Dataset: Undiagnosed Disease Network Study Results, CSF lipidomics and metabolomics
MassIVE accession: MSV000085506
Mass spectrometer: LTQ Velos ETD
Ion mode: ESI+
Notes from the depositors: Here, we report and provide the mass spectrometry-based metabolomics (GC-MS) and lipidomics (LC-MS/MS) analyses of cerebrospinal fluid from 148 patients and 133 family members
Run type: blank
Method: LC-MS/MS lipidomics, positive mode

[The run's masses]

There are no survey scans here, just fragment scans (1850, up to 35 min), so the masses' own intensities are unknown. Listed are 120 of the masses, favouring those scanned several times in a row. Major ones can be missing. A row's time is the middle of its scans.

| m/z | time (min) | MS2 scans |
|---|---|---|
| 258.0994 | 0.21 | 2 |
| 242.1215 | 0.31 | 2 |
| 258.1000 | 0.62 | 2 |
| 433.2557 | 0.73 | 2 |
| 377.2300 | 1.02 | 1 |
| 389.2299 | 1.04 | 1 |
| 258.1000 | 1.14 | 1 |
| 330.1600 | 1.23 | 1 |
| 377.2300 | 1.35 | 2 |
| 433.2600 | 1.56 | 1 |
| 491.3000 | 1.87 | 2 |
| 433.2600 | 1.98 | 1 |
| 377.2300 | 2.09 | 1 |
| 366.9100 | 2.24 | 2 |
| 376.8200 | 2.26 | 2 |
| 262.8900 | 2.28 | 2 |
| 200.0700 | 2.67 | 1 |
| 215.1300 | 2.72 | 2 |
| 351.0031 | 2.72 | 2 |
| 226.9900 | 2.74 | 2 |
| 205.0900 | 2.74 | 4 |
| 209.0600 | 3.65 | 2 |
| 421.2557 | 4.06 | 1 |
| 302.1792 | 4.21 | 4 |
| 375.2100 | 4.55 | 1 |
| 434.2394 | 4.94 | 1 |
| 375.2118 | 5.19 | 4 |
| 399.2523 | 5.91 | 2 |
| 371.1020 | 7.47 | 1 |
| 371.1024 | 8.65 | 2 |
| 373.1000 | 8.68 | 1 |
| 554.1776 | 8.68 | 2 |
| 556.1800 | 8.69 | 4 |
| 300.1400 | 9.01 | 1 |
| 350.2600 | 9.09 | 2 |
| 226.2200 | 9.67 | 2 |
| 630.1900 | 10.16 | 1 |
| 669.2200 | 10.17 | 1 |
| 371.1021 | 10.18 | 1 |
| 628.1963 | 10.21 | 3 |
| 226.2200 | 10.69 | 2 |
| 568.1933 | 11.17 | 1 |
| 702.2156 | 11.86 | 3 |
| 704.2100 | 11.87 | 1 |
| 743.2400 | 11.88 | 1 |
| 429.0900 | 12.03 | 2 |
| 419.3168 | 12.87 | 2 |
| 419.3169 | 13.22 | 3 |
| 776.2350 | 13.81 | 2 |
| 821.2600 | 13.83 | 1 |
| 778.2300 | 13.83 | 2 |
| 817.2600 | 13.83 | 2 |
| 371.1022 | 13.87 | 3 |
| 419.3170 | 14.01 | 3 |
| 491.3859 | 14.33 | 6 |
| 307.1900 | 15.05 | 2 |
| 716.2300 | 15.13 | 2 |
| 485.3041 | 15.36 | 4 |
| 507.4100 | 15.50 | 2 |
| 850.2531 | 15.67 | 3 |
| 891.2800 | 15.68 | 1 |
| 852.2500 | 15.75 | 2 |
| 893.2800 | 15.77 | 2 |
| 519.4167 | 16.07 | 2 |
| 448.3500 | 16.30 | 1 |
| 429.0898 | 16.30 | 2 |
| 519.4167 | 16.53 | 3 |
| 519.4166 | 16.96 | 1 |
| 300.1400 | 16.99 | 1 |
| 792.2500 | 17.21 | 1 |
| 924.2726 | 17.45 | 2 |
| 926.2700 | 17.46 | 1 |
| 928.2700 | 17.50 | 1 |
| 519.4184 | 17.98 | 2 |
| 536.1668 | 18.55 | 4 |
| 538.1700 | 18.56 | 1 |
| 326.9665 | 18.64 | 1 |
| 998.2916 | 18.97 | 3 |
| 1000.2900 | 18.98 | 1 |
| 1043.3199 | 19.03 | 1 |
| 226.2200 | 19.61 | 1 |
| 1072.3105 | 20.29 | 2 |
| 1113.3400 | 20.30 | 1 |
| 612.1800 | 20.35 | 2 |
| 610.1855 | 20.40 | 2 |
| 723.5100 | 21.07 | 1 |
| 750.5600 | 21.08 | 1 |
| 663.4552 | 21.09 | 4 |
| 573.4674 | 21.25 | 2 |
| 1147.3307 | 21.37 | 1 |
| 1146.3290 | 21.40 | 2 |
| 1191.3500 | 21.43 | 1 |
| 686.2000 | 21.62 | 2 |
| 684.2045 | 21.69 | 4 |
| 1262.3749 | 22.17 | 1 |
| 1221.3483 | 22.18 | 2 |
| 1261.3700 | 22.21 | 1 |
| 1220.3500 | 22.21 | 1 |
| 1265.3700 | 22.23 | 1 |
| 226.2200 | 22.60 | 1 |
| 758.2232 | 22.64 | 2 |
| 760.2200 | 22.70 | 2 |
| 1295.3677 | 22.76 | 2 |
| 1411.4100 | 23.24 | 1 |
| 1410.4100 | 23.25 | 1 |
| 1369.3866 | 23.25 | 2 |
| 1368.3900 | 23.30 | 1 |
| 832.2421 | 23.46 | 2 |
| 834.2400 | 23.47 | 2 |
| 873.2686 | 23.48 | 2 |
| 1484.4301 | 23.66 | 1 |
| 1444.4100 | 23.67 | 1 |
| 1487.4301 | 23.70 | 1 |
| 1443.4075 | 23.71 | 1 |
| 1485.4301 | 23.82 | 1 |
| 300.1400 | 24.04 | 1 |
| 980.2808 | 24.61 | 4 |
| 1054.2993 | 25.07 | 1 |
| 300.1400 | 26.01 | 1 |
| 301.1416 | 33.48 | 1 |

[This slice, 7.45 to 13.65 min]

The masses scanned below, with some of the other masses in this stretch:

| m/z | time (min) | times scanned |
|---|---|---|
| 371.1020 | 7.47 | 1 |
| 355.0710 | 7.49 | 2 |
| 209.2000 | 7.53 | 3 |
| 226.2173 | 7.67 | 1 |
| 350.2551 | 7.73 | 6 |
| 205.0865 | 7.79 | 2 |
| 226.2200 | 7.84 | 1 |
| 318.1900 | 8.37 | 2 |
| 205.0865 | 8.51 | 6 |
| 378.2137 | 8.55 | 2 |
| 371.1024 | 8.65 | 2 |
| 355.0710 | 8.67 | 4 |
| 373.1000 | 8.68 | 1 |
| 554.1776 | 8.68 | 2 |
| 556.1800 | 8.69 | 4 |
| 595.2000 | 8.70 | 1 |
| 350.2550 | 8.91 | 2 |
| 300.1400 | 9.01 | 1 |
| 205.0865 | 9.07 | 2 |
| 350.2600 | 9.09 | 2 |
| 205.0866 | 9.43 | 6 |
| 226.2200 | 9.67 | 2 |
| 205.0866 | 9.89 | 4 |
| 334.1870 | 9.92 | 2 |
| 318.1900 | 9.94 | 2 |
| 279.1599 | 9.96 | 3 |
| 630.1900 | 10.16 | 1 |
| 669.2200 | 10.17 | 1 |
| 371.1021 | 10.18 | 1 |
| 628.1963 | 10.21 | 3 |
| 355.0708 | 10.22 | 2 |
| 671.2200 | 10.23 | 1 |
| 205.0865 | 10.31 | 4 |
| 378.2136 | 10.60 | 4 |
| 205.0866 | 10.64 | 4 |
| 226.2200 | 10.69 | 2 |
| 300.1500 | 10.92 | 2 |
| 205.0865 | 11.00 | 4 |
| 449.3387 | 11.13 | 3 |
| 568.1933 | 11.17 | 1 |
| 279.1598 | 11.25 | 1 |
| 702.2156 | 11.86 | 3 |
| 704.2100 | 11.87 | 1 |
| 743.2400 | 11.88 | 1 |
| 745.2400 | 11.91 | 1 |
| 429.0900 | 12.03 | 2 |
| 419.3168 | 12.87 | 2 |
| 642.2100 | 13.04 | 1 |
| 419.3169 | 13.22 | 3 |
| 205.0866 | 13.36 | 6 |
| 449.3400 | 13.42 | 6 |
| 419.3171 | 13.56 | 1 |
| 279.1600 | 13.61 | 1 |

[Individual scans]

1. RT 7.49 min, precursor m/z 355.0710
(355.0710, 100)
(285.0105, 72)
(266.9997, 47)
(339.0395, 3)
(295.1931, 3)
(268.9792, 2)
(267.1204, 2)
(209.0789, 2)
Likely siloxane background ion. (p = 0.95)

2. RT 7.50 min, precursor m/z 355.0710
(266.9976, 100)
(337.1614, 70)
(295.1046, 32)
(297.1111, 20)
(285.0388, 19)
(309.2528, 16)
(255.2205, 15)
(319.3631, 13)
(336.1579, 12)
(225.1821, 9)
Likely siloxane background ion. This scan alone may not settle the call. (p = 0.93)

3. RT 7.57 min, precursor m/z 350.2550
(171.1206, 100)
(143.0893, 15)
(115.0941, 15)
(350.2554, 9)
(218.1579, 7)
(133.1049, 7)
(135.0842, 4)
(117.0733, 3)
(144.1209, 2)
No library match. Ranked ion formulas (unconfirmed): C18H40NOS2+, score 0.11.

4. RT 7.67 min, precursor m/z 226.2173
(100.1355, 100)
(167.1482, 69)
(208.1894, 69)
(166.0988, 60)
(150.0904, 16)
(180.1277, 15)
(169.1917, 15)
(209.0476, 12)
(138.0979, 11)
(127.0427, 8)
Best ion formula, uncertain: C14H28NO+. This scan alone may not settle the call. Some main peaks are unassigned, so the spectrum may be mixed.

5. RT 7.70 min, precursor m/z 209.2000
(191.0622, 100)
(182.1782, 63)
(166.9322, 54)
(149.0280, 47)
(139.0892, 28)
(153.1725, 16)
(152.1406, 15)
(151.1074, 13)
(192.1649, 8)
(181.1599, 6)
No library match. Formula: undetermined.

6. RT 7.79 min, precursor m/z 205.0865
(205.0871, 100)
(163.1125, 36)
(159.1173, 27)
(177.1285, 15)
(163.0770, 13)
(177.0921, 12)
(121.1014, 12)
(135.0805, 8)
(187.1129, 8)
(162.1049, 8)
Best ion formula, uncertain: C12H13O3+. This scan alone may not settle the call.

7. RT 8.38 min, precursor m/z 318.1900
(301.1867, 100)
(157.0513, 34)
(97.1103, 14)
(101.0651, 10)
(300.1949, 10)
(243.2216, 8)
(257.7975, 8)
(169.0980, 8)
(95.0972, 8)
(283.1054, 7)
The ion is C15H28NO6+. This scan alone may not settle the call. (p = 0.97)

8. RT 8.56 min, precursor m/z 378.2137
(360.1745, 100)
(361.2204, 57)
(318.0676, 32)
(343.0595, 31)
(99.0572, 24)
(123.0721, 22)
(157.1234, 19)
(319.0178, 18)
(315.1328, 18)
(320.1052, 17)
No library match. Formula: undetermined. Low-mass fragments fit 157.1234 C9H17O2+.

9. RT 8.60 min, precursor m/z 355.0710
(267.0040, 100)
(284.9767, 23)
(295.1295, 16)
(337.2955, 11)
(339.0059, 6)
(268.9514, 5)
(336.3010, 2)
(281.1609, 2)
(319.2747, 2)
Likely siloxane background ion. (p = 0.95)

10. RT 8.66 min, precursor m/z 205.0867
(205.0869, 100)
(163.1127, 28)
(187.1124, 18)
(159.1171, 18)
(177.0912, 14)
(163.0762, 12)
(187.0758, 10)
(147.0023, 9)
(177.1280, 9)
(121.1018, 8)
Best ion formula, uncertain: C12H13O3+. This scan alone may not settle the call.

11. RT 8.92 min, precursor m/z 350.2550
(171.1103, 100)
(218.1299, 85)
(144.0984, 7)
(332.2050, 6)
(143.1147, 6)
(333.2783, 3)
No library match. Formula: undetermined.

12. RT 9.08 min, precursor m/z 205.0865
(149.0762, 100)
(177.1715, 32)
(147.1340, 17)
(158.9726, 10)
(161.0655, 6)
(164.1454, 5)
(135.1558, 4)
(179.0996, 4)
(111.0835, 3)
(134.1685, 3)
Best ion formula, uncertain: C12H13O3+. This scan alone may not settle the call. Some main peaks are unassigned, so the spectrum may be mixed.

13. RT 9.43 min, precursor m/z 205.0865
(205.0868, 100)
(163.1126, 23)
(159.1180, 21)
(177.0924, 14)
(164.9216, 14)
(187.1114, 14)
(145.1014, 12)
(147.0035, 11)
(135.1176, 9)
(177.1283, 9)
Best ion formula, uncertain: C12H13O3+. This scan alone may not settle the call.

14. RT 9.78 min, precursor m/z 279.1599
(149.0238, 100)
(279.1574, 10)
C16H23O4+; most likely C16H22O4 as [M+H]+. No structure assigned. (p = 0.91). Likely class: Benzene and substituted derivatives. This scan alone may not settle the call.
Assigned peaks: 279.1574 C16H23O4+ precursor | 149.0238 C8H5O3+
Ranked candidates for C16H22O4 [M+H]+: 26% Dibutyl phthalate, CCCCOC(=O)c1ccccc1C(=O)OCCCC | 6% Diisobutyl phthalate, CC(C)COC(=O)c1ccccc1C(=O)OCC(C)C | 5% Octyl hydrogen phthalate, CCCCCCCCOC(=O)c1ccccc1C(=O)O | 3% Butyl isobutyl phthalate, CCCCOC(=O)c1ccccc1C(=O)OCC(C)C | 60% none of these

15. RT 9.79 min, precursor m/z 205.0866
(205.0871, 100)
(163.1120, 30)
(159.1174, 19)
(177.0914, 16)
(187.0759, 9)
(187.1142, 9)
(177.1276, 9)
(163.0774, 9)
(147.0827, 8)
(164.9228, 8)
The ion is C12H13O3+. This scan alone may not settle the call.

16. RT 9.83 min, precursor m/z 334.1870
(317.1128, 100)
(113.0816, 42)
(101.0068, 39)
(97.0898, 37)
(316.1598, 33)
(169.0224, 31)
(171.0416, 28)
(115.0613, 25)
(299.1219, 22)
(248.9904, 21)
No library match. Formula: undetermined. Low-mass fragments fit 113.0816 C4H9N4+.

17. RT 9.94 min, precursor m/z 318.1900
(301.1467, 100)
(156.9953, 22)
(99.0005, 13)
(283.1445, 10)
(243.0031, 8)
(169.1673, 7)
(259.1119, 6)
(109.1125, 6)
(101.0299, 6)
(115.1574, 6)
The ion is C15H28NO6+. This scan alone may not settle the call. Some main peaks are unassigned, so the spectrum may be mixed.

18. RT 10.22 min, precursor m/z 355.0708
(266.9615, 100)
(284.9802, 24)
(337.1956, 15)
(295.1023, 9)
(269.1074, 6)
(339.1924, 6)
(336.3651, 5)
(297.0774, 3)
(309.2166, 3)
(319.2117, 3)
Likely siloxane background ion. This scan alone may not settle the call. (p = 0.93)

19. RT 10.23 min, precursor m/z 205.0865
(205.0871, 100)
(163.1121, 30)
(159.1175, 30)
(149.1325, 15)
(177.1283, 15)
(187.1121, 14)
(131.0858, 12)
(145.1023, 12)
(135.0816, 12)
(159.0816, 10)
Best ion formula, uncertain: C12H13O3+. This scan alone may not settle the call.

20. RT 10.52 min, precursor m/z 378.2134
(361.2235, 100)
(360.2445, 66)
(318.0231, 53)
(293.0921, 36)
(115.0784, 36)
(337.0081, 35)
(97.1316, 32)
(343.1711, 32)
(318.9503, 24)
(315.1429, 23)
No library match. Formula: undetermined.

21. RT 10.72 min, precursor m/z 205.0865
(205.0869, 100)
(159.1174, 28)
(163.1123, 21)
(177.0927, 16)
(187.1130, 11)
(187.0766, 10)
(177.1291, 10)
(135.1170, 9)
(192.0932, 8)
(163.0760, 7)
Best ion formula, uncertain: C12H13O3+.

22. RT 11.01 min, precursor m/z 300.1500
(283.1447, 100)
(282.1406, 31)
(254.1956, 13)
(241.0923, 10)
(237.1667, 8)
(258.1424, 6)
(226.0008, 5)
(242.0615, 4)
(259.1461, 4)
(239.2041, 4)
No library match. Formula: undetermined. Precursor loses H2O to 282.1406.

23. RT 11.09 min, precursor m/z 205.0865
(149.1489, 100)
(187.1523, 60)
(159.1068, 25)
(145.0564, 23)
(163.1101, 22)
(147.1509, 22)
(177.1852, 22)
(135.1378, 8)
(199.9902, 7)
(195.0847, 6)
Best ion formula, uncertain: C12H13O3+. This scan alone may not settle the call. Some main peaks are unassigned, so the spectrum may be mixed.

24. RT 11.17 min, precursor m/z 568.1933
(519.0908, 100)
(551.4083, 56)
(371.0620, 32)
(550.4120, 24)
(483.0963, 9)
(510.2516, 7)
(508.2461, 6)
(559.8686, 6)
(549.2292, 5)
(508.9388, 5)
Likely siloxane background ion. This scan alone may not settle the call. (p = 0.93)

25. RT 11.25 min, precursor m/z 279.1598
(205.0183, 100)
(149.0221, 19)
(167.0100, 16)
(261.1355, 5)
Best ion formula, uncertain: C16H23O4+. Some main peaks are unassigned, so the spectrum may be mixed.

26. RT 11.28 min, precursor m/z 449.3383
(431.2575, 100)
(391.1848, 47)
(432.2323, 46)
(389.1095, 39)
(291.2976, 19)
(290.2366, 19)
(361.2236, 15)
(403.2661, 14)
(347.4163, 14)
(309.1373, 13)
Best ion formula, uncertain: C26H45N2O4+. This scan alone may not settle the call. Some main peaks are unassigned, so the spectrum may be mixed.

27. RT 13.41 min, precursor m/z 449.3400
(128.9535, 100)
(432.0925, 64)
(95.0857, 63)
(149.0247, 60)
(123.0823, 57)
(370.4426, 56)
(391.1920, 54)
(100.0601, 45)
Best ion formula, uncertain: C26H45N2O4+. This scan alone may not settle the call.

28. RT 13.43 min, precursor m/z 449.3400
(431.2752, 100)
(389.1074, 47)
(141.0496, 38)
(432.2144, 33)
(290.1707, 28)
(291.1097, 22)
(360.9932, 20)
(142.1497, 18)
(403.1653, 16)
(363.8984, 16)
Best ion formula, uncertain: C26H45N2O4+. This scan alone may not settle the call. Some main peaks are unassigned, so the spectrum may be mixed.

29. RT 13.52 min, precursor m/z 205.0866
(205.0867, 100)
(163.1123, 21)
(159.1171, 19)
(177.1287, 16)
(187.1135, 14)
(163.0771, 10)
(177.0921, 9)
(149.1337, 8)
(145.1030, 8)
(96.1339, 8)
Best ion formula, uncertain: C12H13O3+. This scan alone may not settle the call.

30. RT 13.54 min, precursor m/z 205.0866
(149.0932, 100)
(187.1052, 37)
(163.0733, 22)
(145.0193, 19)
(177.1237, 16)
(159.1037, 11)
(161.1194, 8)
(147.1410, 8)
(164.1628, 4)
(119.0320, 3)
Best ion formula, uncertain: C12H13O3+. This scan alone may not settle the call. Some main peaks are unassigned, so the spectrum may be mixed.

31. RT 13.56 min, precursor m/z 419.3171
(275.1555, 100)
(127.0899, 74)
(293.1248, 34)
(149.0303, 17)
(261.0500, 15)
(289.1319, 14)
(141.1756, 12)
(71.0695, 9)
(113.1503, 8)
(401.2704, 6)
Best ion formula, uncertain: C26H43O4+. This scan alone may not settle the call. Some main peaks are unassigned, so the spectrum may be mixed.

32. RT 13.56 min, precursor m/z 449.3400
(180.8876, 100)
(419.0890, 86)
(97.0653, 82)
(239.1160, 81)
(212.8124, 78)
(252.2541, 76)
Best ion formula, uncertain: C26H45N2O4+. This scan alone may not settle the call.

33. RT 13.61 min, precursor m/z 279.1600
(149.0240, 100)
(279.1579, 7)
C16H23O4+; most likely C16H22O4 as [M+H]+. No structure assigned. (p = 0.82). Likely class: Benzene and substituted derivatives.
Assigned peaks: 279.1579 C16H23O4+ precursor | 149.0240 C8H5O3+
Ranked candidates for C16H22O4 [M+H]+: 26% Dibutyl phthalate, CCCCOC(=O)c1ccccc1C(=O)OCCCC | 5% Diisobutyl phthalate, CC(C)COC(=O)c1ccccc1C(=O)OCC(C)C | 5% Octyl hydrogen phthalate, CCCCCCCCOC(=O)c1ccccc1C(=O)O | 64% none of these

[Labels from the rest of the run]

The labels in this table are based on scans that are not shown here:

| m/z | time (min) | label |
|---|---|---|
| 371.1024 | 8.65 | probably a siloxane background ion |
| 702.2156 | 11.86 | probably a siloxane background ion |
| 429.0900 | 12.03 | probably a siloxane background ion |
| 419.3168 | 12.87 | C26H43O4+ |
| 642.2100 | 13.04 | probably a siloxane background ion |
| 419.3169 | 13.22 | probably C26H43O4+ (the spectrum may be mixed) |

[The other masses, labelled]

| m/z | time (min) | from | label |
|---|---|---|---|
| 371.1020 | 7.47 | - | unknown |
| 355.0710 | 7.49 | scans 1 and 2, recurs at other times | probably a siloxane background ion (perhaps background, or a peak's tail) |
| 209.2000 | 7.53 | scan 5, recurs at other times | unknown (perhaps background, or a peak's tail) |
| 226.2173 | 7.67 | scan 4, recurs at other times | tentatively C14H28NO+ (the spectrum may be mixed) (perhaps background, or a peak's tail) |
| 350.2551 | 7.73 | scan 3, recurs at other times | unknown (perhaps background, or a peak's tail) |
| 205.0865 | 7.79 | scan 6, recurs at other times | tentatively C12H13O3+ (perhaps background, or a peak's tail) |
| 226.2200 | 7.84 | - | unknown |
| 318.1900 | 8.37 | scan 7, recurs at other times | probably C15H28NO6+ (perhaps background, or a peak's tail) |
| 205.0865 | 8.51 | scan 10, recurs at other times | tentatively C12H13O3+ (perhaps background, or a peak's tail) |
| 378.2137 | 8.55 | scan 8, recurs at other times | unknown (perhaps background, or a peak's tail) |
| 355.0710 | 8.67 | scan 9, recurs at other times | probably a siloxane background ion (perhaps background, or a peak's tail) |
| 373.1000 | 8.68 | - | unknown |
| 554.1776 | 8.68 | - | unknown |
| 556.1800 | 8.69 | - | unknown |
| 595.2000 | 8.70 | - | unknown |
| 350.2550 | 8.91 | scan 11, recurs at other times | unknown (perhaps background, or a peak's tail) |
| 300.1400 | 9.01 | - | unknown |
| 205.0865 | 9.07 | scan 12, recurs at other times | tentatively C12H13O3+ (the spectrum may be mixed) (perhaps background, or a peak's tail) |
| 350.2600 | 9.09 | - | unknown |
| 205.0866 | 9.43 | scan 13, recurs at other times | tentatively C12H13O3+ (perhaps background, or a peak's tail) |
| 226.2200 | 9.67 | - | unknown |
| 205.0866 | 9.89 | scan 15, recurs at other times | probably C12H13O3+ (perhaps background, or a peak's tail) |
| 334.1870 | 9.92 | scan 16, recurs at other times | unknown (perhaps background, or a peak's tail) |
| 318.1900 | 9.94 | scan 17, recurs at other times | probably C15H28NO6+ (the spectrum may be mixed) (perhaps background, or a peak's tail) |
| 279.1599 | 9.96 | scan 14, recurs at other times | probably C16H22O4 [M+H]+ (perhaps background, or a peak's tail) |
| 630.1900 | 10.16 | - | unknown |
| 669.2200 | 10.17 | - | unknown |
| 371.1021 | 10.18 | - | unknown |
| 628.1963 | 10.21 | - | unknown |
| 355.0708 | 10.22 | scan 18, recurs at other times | probably a siloxane background ion (perhaps background, or a peak's tail) |
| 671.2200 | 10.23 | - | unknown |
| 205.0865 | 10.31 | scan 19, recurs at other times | tentatively C12H13O3+ (perhaps background, or a peak's tail) |
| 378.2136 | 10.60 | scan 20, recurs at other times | unknown (perhaps background, or a peak's tail) |
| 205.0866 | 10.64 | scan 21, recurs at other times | tentatively C12H13O3+ (perhaps background, or a peak's tail) |
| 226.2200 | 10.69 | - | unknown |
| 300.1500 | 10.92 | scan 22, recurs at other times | unknown (perhaps background, or a peak's tail) |
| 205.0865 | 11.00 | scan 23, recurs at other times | tentatively C12H13O3+ (the spectrum may be mixed) (perhaps background, or a peak's tail) |
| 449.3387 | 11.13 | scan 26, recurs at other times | tentatively C26H45N2O4+ (the spectrum may be mixed) (perhaps background, or a peak's tail) |
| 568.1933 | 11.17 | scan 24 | probably a siloxane background ion |
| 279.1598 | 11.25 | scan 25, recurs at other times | tentatively C16H23O4+ (the spectrum may be mixed) (perhaps background, or a peak's tail) |
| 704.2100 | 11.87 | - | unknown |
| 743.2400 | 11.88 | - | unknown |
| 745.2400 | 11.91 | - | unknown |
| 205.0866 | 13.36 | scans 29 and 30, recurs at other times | tentatively C12H13O3+ (perhaps background, or a peak's tail) |
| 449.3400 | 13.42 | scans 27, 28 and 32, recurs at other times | tentatively C26H45N2O4+ (perhaps background, or a peak's tail) |
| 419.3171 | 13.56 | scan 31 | tentatively C26H43O4+ (the spectrum may be mixed) |
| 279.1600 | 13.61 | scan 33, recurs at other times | probably C16H22O4 [M+H]+ (perhaps background, or a peak's tail) |